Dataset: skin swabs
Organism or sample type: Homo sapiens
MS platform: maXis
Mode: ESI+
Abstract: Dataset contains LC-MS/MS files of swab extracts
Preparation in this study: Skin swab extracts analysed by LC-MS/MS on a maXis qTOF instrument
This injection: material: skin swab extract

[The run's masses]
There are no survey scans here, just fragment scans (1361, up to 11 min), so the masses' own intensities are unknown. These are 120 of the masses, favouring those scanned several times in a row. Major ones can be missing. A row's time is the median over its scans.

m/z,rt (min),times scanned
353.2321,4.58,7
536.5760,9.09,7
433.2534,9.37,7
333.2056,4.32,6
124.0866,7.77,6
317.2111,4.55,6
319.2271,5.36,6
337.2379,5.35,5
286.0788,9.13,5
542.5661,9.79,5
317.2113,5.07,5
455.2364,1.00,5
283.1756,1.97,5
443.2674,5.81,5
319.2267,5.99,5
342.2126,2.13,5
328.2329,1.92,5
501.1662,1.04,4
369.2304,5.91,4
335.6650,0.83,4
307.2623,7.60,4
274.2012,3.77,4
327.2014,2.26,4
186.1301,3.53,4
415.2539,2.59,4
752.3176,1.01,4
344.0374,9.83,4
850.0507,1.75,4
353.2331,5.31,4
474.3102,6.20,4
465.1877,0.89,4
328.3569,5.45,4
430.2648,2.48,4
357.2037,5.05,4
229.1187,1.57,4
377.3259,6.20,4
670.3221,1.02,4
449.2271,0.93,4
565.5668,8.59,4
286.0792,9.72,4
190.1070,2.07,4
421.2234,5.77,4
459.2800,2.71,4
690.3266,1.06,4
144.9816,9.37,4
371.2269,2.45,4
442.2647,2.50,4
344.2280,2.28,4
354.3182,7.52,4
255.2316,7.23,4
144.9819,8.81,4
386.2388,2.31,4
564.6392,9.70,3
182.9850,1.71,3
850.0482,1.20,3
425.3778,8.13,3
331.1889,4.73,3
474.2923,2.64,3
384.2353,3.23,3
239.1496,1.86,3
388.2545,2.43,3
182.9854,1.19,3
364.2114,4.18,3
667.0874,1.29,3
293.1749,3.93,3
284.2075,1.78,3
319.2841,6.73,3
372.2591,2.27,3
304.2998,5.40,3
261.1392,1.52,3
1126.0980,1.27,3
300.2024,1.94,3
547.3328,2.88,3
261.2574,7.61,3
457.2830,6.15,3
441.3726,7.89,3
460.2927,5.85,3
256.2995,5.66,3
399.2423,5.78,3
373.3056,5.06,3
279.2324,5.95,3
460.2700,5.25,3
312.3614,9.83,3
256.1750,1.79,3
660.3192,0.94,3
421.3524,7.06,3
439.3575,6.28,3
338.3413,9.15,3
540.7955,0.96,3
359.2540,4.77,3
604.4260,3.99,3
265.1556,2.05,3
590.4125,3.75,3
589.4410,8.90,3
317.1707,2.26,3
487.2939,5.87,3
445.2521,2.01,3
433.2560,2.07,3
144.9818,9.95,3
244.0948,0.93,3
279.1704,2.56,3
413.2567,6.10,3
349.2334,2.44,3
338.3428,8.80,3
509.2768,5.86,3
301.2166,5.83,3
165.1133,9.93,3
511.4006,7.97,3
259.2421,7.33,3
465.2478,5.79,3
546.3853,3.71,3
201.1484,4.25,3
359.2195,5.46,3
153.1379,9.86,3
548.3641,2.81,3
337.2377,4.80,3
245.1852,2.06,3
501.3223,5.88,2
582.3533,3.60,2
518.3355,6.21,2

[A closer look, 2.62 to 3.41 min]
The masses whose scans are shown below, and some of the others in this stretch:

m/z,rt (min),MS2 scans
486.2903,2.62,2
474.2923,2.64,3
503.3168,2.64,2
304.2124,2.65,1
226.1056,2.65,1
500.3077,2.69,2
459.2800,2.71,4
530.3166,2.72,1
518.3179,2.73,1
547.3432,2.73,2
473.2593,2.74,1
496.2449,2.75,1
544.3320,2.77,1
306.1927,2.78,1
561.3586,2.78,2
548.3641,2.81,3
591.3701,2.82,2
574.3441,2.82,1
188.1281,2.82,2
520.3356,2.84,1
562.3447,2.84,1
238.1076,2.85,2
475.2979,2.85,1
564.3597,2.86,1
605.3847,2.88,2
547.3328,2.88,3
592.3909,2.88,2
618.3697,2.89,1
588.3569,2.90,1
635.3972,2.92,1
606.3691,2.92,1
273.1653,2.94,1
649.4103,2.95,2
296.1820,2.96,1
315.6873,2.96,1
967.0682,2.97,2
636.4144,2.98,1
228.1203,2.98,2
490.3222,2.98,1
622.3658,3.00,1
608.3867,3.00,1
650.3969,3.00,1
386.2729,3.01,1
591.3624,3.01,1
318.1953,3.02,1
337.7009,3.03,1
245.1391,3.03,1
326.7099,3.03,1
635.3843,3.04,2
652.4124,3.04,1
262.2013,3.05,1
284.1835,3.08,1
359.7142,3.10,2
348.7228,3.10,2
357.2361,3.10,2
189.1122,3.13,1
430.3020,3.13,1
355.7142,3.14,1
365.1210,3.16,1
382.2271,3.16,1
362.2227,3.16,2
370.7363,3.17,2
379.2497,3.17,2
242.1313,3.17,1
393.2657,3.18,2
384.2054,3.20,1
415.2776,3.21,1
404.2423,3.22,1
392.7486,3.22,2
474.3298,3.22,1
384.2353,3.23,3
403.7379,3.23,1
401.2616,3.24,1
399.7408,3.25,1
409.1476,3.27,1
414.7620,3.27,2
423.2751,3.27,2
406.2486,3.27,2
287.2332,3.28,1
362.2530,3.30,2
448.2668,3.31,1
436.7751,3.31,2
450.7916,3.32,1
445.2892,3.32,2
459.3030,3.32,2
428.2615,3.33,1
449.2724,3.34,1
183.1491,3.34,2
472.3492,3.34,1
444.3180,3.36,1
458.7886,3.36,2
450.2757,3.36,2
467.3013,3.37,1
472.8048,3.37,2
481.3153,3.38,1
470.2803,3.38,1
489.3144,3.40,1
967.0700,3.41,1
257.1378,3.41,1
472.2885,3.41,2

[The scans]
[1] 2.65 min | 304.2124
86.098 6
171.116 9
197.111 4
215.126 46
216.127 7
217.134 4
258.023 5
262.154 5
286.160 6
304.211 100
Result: C15H30NO5+; most likely C15H30NO5 as [M]+. No structure assigned. This scan alone may not settle the call. Confidence 0.73.
Assigned peaks:
- 171.116 C13H15+
- 215.126 C11H19O4+ (C4H11NO lost)
- 304.211 C15H30NO5+ precursor
Structure candidates for C15H30NO5 [M]+, most likely first:
- C[N+](C)(CCO)CCOC(=O)CCCCCCCC(=O)O (in silico): 0.13
- none of these: 0.87

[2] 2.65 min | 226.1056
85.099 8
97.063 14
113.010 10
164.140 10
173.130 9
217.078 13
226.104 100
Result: Composition C9H17NNaO4+; not identified further. This ion alone may not settle the call.

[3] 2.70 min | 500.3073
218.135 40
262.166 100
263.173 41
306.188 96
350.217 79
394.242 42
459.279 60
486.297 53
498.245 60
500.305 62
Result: Ion formula probably C22H46NO11+. This ion alone may not settle the call. Confidence 0.82.
Assigned peaks:
- 262.166 C12H24NO5+
- 306.188 C14H28NO6+
- 350.217 C16H32NO7+
- 394.242 C18H36NO8+
- 459.279 C20H43O11+ (C2H3N lost)
- 500.305 C22H46NO11+ precursor

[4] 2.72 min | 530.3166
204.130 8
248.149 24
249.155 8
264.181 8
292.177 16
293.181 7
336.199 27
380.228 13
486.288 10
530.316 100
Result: Unassigned.

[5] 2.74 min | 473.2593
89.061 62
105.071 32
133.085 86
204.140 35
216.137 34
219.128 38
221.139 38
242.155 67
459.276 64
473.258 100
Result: Ion formula probably C20H41O12+. This scan alone may not settle the call. Some main peaks are unassigned, so the spectrum may be mixed.

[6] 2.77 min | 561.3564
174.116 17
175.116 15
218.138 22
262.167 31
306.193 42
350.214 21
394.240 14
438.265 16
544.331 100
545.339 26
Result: Ion formula probably C24H53N2O12+. Confidence 0.73.
Assigned peaks:
- 218.138 C10H20NO4+
- 262.167 C12H24NO5+
- 306.193 C14H28NO6+
- 544.331 C24H50NO12+ (NH3 lost)
Structure candidates for C24H49NO12 [M+NH4]+, most likely first:
- CC(=O)NCCOCCOCCOCCOCCOCCOCCOCCOCCOCCOCCO (in silico): 0.12
- CC(=O)N(CCOCCOCCOCCOCCO)CCOCCOCCOCCOCCOCCO (in silico): 0.04
- none of these: 0.84

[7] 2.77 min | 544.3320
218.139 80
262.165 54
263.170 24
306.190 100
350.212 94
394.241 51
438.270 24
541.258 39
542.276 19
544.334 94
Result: Ion formula probably C24H50NO12+. This ion alone may not settle the call. Confidence 0.90.
Assigned peaks:
- 218.139 C10H20NO4+
- 262.165 C12H24NO5+
- 306.190 C14H28NO6+
- 394.241 C18H36NO8+
- 438.270 C20H40NO9+
- 544.334 C24H50NO12+ precursor

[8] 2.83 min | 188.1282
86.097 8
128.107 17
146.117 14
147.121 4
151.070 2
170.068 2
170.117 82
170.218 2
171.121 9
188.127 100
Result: C9H18NO3+; most likely C9H17NO3 as [M+H]+. No structure assigned. Confidence 0.96.
Assigned peaks:
- 86.097 C5H12N+
- 128.107 C7H14NO+ (C2H4O2 lost)
- 146.117 C7H16NO2+ (C2H2O lost)
- 170.117 C9H16NO2+ (H2O lost)
- 188.127 C9H18NO3+ precursor

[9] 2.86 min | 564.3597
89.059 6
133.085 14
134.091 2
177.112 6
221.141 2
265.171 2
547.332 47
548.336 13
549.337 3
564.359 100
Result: Tentatively dodecaethylene glycol, OCCOCCOCCOCCOCCOCCOCCOCCOCCOCCOCCOCCO (C24H50O13, [M+NH4]+). Confidence 0.58.
Assigned peaks:
- 89.059 C4H9O2+
- 133.085 C6H13O3+
- 177.112 C8H17O4+
- 547.332 C24H51O13+ (NH3 lost)
- 564.359 C24H54NO13+ precursor
Structure candidates for C24H50O13 [M+NH4]+, most likely first:
- dodecaethylene glycol, OCCOCCOCCOCCOCCOCCOCCOCCOCCOCCOCCOCCO: 0.58
- none of these: 0.42

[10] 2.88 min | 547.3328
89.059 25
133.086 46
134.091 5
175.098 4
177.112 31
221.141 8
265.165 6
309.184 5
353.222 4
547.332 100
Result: Elutes with scan 9, and together they fit one molecule, C24H50O13, as [M+NH4]+ there and [M+H]+ here. Tentatively dodecaethylene glycol, OCCOCCOCCOCCOCCOCCOCCOCCOCCOCCOCCOCCO (C24H50O13, [M+H]+). Confidence 0.68.
Assigned peaks:
- 89.059 C4H9O2+
- 133.086 C6H13O3+
- 175.098 C8H15O4+
- 177.112 C8H17O4+
- 265.165 C12H25O6+
- 547.332 C24H51O13+ precursor
Structure candidates for C24H50O13 [M+H]+, most likely first:
- dodecaethylene glycol, OCCOCCOCCOCCOCCOCCOCCOCCOCCOCCOCCOCCO: 0.68
- none of these: 0.32

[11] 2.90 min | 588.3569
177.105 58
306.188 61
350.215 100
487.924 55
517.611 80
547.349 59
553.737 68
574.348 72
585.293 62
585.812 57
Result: Ion formula probably C26H54NO13+. This ion alone may not settle the call.

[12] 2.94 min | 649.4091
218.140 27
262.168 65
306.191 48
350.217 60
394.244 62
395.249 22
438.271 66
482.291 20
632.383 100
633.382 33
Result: Ion formula probably C28H61N2O14+. Confidence 0.65.
Assigned peaks:
- 218.140 C10H20NO4+
- 306.191 C14H28NO6+
- 350.217 C16H32NO7+
- 632.383 C28H58NO14+ (NH3 lost)
- 633.382 C27H57N2O14+ (CH4 lost)
Structure candidates for C28H57NO14 [M+NH4]+, most likely first:
- CC(=O)NCCOCCOCCOCCOCCOCCOCCOCCOCCOCCOCCOCCOCCO (in silico): 0.09
- CC(=O)N(CCOCCOCCOCCOCCOCCO)CCOCCOCCOCCOCCOCCOCCO (in silico): 0.04
- none of these: 0.87

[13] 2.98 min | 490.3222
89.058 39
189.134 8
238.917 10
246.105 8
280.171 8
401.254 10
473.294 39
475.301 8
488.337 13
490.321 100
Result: Neutral losses: NH3 to 473.294. Low-mass fragments fit 89.058 C4H9O2+. Commonly read as 89.058 (polyethylene glycol unit), though other structures fit.

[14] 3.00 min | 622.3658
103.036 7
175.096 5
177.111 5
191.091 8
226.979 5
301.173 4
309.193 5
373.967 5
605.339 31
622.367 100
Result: Neutral losses: NH3 to 605.339. Ranked ion formulas (unconfirmed): C32H52N3O9+, score 0.15.

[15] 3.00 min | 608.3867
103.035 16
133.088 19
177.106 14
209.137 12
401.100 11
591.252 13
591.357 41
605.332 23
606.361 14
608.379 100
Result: Ion formula probably C26H58NO14+. This scan alone may not settle the call. Some main peaks are unassigned, so the spectrum may be mixed.

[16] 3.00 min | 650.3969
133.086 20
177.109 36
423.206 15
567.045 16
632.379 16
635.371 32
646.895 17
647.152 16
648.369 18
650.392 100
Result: No annotation.

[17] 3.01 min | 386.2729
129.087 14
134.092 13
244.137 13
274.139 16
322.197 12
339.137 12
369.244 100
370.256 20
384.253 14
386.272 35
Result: Neutral losses: NH3 to 369.244. Ranked ion formulas (unconfirmed): C21H40NO3S+, score 0.24.

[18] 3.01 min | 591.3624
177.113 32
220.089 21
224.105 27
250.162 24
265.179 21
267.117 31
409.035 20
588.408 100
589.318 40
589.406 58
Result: Ion formula probably C26H55O14+. This scan alone may not settle the call. Some main peaks are unassigned, so the spectrum may be mixed.

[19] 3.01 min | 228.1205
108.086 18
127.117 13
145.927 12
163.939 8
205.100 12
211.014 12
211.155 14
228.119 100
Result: Composition C9H19NNaO4+; not identified further. This ion alone may not settle the call.

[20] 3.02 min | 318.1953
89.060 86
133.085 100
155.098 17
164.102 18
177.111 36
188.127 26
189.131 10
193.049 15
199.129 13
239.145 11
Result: Low-mass fragments fit 89.060 C4H9O2+. Commonly read as 89.060 (polyethylene glycol unit), though other structures fit.

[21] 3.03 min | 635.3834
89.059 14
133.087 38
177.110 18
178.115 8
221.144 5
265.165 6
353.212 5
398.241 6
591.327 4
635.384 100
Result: Likely HO-PEG14-OH, OCCOCCOCCOCCOCCOCCOCCOCCOCCOCCOCCOCCOCCOCCO (C28H58O15, [M+H]+). Confidence 0.83.
Assigned peaks:
- 89.059 C4H9O2+ (*CCOCCO)
- 133.087 C6H13O3+ (*CCOCCOCCO)
- 177.110 C8H17O4+ (*CCOCCOCCOCCO)
- 265.165 C12H25O6+ (*CCOCCOCCOCCOCCOCCO)
- 353.212 C16H33O8+ (*CCOCCOCCOCCOCCOCCOCCOCCO)
- 591.327 C25H51O15+ (C3H8 lost)
- 635.384 C28H59O15+ precursor
Structure candidates for C28H58O15 [M+H]+, most likely first:
- HO-PEG14-OH, OCCOCCOCCOCCOCCOCCOCCOCCOCCOCCOCCOCCOCCOCCO: 0.83
- none of these: 0.17

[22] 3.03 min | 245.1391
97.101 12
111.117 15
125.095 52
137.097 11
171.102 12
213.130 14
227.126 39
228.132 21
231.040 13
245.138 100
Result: Composition C12H21O5+; not identified further. This scan alone may not settle the call. Confidence 0.93.
Assigned peaks:
- 97.101 C7H13+
- 111.117 C8H15+
- 125.095 C8H13O+
- 137.097 C9H13O+
- 171.102 C9H15O3+ (C3H6O2 lost)
- 227.126 C12H19O4+ (H2O lost)
- 245.138 C12H21O5+ precursor

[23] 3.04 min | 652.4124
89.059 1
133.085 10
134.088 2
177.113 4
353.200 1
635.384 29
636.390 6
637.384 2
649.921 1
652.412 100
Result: Appears at about the same time as scan 21, and the two masses fit one molecule, C28H58O15, as [M+H]+ there and [M+NH4]+ here. Tentatively HO-PEG14-OH, OCCOCCOCCOCCOCCOCCOCCOCCOCCOCCOCCOCCOCCOCCO (C28H58O15, [M+NH4]+). This scan alone may not settle the call. Confidence 0.50.
Assigned peaks:
- 89.059 C4H9O2+
- 133.085 C6H13O3+
- 177.113 C8H17O4+
- 635.384 C28H59O15+ (NH3 lost)
- 652.412 C28H62NO15+ precursor
Structure candidates for C28H58O15 [M+NH4]+, most likely first:
- HO-PEG14-OH, OCCOCCOCCOCCOCCOCCOCCOCCOCCOCCOCCOCCOCCOCCO: 0.50
- none of these: 0.50

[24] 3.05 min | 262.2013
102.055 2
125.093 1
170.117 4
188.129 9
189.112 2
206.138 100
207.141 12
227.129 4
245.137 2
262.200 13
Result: C13H28NO4+; most likely C13H27NO4 as [M+H]+. No structure assigned. Confidence 0.78.
Assigned peaks:
- 188.129 C9H18NO3+ (C4H10O lost)
- 206.138 C9H20NO4+ (C4H8 lost)
- 262.200 C13H28NO4+ precursor

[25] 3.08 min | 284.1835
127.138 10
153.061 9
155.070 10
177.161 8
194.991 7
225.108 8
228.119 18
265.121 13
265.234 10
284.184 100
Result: Comes out with scan 24, and together they fit one molecule, C13H27NO4, as [M+H]+ there and [M+Na]+ here. The ion is then C13H27NNaO4+.

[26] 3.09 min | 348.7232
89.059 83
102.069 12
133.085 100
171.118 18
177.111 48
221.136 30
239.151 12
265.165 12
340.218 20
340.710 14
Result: Low-mass fragments fit 89.059 C4H9O2+. Commonly read as 89.059 (polyethylene glycol unit), though other structures fit.

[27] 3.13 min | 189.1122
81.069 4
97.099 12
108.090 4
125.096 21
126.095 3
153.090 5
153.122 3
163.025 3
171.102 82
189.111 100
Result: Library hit: Azelaic acid; C9H16O4; [M+H]+; O=C(O)CCCCCCCC(=O)O. In shorthand, FA 9:1;O2.
Assigned peaks:
- 81.069 C6H9+
- 97.099 C7H13+ (C2H4O4 lost)
- 125.096 C8H13O+ (CH2O2 + H2O lost)
- 153.090 C9H13O2+ (2 H2O lost)
- 171.102 C9H15O3+ (H2O lost)
- 189.111 C9H17O4+ precursor

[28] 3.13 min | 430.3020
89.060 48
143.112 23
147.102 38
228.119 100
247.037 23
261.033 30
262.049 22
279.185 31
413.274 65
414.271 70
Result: Neutral losses: NH3 to 413.274. Low-mass fragments fit 89.060 C4H9O2+. Commonly read as 89.060 (polyethylene glycol unit), though other structures fit.

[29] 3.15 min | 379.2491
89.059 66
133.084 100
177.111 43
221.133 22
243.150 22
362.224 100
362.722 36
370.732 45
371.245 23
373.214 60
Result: Neutral losses: NH3 to 362.224. Low-mass fragments fit 89.059 C4H9O2+. Commonly read as 89.059 (polyethylene glycol unit), though other structures fit.

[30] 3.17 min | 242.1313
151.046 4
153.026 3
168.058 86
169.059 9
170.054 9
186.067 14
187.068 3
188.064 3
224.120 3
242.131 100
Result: threo-Dihydrobupropion, CC(NC(C)(C)C)C(O)c1cccc(Cl)c1; C13H20ClNO, [M+H]+. No standard was run. Confidence 0.95.
Assigned peaks:
- 168.058 C9H11ClN+ (C4H10O lost)
- 186.067 C9H13ClNO+ (*NC(C)C(O)c1cccc(Cl)c1)
- 242.131 C13H21ClNO+ precursor
Structure candidates for C13H20ClNO [M+H]+, most likely first:
- threo-Dihydrobupropion, CC(NC(C)(C)C)C(O)c1cccc(Cl)c1: 0.95
- none of these: 0.05

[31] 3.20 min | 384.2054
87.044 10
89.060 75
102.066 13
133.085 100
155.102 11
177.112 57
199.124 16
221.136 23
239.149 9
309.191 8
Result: Low-mass fragments fit 89.060 C4H9O2+, 87.044 C4H7O2+. Commonly read as 89.060 (polyethylene glycol unit), though other structures fit.

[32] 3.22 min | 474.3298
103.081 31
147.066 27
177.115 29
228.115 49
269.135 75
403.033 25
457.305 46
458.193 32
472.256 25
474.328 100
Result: Neutral losses: NH3 to 457.305. Ranked ion formulas (unconfirmed): C27H44N3O4+, score 0.32.

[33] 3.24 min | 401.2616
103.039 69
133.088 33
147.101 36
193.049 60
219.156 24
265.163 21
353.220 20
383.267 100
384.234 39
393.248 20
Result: Neutral losses: NH3 to 384.234.

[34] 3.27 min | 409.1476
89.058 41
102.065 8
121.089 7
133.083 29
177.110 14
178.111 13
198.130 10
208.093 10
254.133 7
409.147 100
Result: Composition C18H26NaO9+; not identified further. This ion alone may not settle the call.

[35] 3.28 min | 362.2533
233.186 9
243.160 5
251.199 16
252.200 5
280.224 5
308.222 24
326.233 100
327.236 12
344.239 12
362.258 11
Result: C18H36NO6+; most likely C18H35NO6 as [M+H]+. No structure assigned. Confidence 0.96.
Assigned peaks:
- 243.160 C13H23O4+
- 251.199 C16H27O2+
- 280.224 C17H30NO2+
- 308.222 C18H30NO3+ (3 H2O lost)
- 326.233 C18H32NO4+ (2 H2O lost)
- 344.239 C18H34NO5+ (H2O lost)
Structure candidates for C18H35NO6 [M+H]+, most likely first:
- O=C(O)CNC(=O)CCCCCCCC(O)C(O)CCCCCCO (in silico): 0.17
- none of these: 0.83

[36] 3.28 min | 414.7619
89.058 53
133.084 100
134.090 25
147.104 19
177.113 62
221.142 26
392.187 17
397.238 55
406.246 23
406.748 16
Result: Low-mass fragments fit 89.058 C4H9O2+. Commonly read as 89.058 (polyethylene glycol unit), though other structures fit.

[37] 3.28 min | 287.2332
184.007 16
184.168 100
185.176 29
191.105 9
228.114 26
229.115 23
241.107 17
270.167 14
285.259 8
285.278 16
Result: Ranked ion formulas (unconfirmed): C15H31N2O3+, score 0.10.

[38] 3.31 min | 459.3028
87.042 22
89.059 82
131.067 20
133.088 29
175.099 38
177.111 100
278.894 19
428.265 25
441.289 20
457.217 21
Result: Neutral losses: H2O to 441.289. Low-mass fragments fit 89.059 C4H9O2+, 87.042 C4H7O2+. Commonly read as 89.059 (polyethylene glycol unit), though other structures fit.

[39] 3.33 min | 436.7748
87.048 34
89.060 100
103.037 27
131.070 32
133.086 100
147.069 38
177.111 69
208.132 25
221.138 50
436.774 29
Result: Low-mass fragments fit 103.037 C4H7O3+, 89.060 C4H9O2+. Commonly read as 89.060 (polyethylene glycol unit), though other structures fit.

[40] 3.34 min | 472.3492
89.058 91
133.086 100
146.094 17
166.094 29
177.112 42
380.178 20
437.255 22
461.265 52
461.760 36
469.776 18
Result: Low-mass fragments fit 89.058 C4H9O2+. Commonly read as 89.058 (polyethylene glycol unit), though other structures fit.

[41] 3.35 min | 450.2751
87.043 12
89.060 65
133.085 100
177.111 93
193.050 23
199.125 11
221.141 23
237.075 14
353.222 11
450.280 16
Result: Low-mass fragments fit 89.060 C4H9O2+, 87.043 C4H7O2+. Commonly read as 89.060 (polyethylene glycol unit), though other structures fit.

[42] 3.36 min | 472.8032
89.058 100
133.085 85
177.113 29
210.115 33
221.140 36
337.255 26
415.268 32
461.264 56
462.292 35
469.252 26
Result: Low-mass fragments fit 89.058 C4H9O2+. Commonly read as 89.058 (polyethylene glycol unit), though other structures fit.

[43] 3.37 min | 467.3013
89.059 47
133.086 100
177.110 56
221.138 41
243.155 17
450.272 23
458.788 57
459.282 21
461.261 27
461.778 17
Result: Neutral losses: NH3 to 450.272. Low-mass fragments fit 89.059 C4H9O2+. Commonly read as 89.059 (polyethylene glycol unit), though other structures fit.

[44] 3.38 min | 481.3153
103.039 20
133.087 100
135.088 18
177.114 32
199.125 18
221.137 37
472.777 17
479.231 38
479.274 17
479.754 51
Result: No annotation.

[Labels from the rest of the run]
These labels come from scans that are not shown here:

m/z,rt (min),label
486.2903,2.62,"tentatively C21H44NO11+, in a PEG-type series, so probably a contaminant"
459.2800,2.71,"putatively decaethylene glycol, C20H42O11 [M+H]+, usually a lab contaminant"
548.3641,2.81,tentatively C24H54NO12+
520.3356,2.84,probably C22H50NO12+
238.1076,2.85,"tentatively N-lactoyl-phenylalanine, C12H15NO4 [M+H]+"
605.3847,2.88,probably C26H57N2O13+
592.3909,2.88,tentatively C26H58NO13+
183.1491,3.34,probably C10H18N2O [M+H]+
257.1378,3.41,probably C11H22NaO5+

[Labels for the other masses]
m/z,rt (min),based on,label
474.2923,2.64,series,"probably a PEG-type polymer or detergent, in a series 44.026 Da apart in neutral mass"
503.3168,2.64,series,"probably a PEG-type polymer or detergent, in a series 44.026 Da apart in neutral mass"
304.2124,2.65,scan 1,probably C15H30NO5 [M]+
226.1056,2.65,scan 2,probably C9H17NNaO4+
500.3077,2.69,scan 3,"tentatively C22H46NO11+, in a PEG-type series, so probably a contaminant"
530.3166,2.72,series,"probably a PEG-type polymer or detergent, in a series 44.026 Da apart in neutral mass"
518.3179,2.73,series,"probably a PEG-type polymer or detergent, in a series 44.026 Da apart in neutral mass"
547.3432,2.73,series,"probably a PEG-type polymer or detergent, in a series 44.026 Da apart in neutral mass"
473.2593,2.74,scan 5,tentatively C20H41O12+ (the spectrum may be mixed)
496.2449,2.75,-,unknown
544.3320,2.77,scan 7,"tentatively C24H50NO12+, in a PEG-type series, so probably a contaminant"
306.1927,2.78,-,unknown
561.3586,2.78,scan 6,tentatively C24H53N2O12+
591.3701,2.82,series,"probably a PEG-type polymer or detergent, in a series 44.026 Da apart in neutral mass"
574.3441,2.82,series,"probably a PEG-type polymer or detergent, in a series 44.026 Da apart in neutral mass"
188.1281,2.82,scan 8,probably C9H17NO3 [M+H]+
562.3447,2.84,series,"probably a PEG-type polymer or detergent, in a series 44.026 Da apart in neutral mass"
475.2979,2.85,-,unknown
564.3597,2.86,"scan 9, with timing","probably [M+NH4]+ of the molecule that gives 547.3328 (tentatively dodecaethylene glycol), usually a lab contaminant"
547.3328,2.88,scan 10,"tentatively dodecaethylene glycol, C24H50O13 [M+H]+, usually a lab contaminant"
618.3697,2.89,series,"probably a PEG-type polymer or detergent, in a series 44.026 Da apart in neutral mass"
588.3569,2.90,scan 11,"tentatively C26H54NO13+, in a PEG-type series, so probably a contaminant"
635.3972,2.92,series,"probably a PEG-type polymer or detergent, in a series 44.026 Da apart in neutral mass"
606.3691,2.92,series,"probably a PEG-type polymer or detergent, in a series 44.026 Da apart in neutral mass"
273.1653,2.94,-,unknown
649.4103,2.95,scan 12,tentatively C28H61N2O14+
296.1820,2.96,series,"probably a PEG-type polymer or detergent, in a series 44.026 Da apart in neutral mass"
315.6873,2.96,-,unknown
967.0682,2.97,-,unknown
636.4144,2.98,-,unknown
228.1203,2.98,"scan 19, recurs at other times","probably C9H19NNaO4+ (perhaps background, or a peak's tail)"
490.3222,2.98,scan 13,unknown
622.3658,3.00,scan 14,unknown
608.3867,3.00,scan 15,tentatively C26H58NO14+ (the spectrum may be mixed)
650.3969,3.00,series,"probably a PEG-type polymer or detergent, in a series 44.026 Da apart in neutral mass"
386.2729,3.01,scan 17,unknown
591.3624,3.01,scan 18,tentatively C26H55O14+ (the spectrum may be mixed)
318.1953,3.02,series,"probably a PEG-type polymer or detergent, in a series 44.026 Da apart in neutral mass"
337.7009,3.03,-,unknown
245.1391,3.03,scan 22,probably C12H21O5+
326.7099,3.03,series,"probably a PEG-type polymer or detergent, in a series 44.026 Da apart in neutral mass"
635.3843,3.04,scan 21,"likely HO-PEG14-OH, C28H58O15 [M+H]+, usually a lab contaminant"
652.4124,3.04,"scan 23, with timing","probably [M+NH4]+ of the molecule that gives 635.3843 (likely HO-PEG14-OH), usually a lab contaminant"
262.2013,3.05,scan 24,probably C13H27NO4 [M+H]+
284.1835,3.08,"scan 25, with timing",probably [M+Na]+ of the molecule that gives 262.2013 (C13H27NO4)
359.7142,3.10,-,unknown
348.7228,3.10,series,"probably a PEG-type polymer or detergent, in a series 44.026 Da apart in neutral mass"
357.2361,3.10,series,"probably a PEG-type polymer or detergent, in a series 44.026 Da apart in neutral mass"
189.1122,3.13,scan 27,"putatively Azelaic acid, C9H16O4 [M+H]+"
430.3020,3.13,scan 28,unknown
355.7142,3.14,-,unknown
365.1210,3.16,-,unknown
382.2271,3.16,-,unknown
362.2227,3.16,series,"probably a PEG-type polymer or detergent, in a series 44.026 Da apart in neutral mass"
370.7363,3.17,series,"probably a PEG-type polymer or detergent, in a series 44.026 Da apart in neutral mass"
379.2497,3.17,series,"probably a PEG-type polymer or detergent, in a series 44.026 Da apart in neutral mass"
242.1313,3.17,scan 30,"threo-Dihydrobupropion, C13H20ClNO [M+H]+"
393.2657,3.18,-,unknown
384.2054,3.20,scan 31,unknown
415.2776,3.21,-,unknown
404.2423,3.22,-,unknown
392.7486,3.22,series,"probably a PEG-type polymer or detergent, in a series 44.026 Da apart in neutral mass"
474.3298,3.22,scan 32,unknown
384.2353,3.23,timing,probably [M+Na]+ of the molecule that gives 362.2530 (C18H35NO6)
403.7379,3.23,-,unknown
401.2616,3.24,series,"probably a PEG-type polymer or detergent, in a series 44.026 Da apart in neutral mass"
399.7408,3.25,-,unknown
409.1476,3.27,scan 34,probably C18H26NaO9+
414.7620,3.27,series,"probably a PEG-type polymer or detergent, in a series 44.026 Da apart in neutral mass"
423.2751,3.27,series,"probably a PEG-type polymer or detergent, in a series 44.026 Da apart in neutral mass"
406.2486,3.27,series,"probably a PEG-type polymer or detergent, in a series 44.026 Da apart in neutral mass"
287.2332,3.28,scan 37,unknown
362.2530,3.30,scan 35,probably C18H35NO6 [M+H]+
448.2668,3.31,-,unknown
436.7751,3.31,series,"probably a PEG-type polymer or detergent, in a series 44.026 Da apart in neutral mass"
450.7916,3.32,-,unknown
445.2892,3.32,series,"probably a PEG-type polymer or detergent, in a series 44.026 Da apart in neutral mass"
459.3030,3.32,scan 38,unknown
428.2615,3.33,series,"probably a PEG-type polymer or detergent, in a series 44.026 Da apart in neutral mass"
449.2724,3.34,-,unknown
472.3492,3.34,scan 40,unknown
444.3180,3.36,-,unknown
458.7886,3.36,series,"probably a PEG-type polymer or detergent, in a series 44.026 Da apart in neutral mass"
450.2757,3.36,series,"probably a PEG-type polymer or detergent, in a series 44.026 Da apart in neutral mass"
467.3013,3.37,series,"probably a PEG-type polymer or detergent, in a series 44.026 Da apart in neutral mass"
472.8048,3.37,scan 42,unknown
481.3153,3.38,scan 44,unknown
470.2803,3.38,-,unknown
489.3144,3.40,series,"probably a PEG-type polymer or detergent, in a series 44.026 Da apart in neutral mass"
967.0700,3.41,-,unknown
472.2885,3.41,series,"probably a PEG-type polymer or detergent, in a series 44.026 Da apart in neutral mass"

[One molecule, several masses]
- At 2.88 min, 2 masses probably come from one molecule, tentatively dodecaethylene glycol (C24H50O13), usually a lab contaminant: 547.3328 [M+H]+ and 564.3597 [M+NH4]+.
- At 3.04 min, 2 masses probably come from one molecule, likely HO-PEG14-OH (C28H58O15), usually a lab contaminant: 635.3843 [M+H]+ and 652.4124 [M+NH4]+.
- At 3.05 min, 2 masses probably come from one molecule, C13H27NO4: 262.2013 [M+H]+ and 284.1835 [M+Na]+.
- At 3.30 min, 2 masses probably come from one molecule, C18H35NO6: 362.2530 [M+H]+ and 384.2353 [M+Na]+.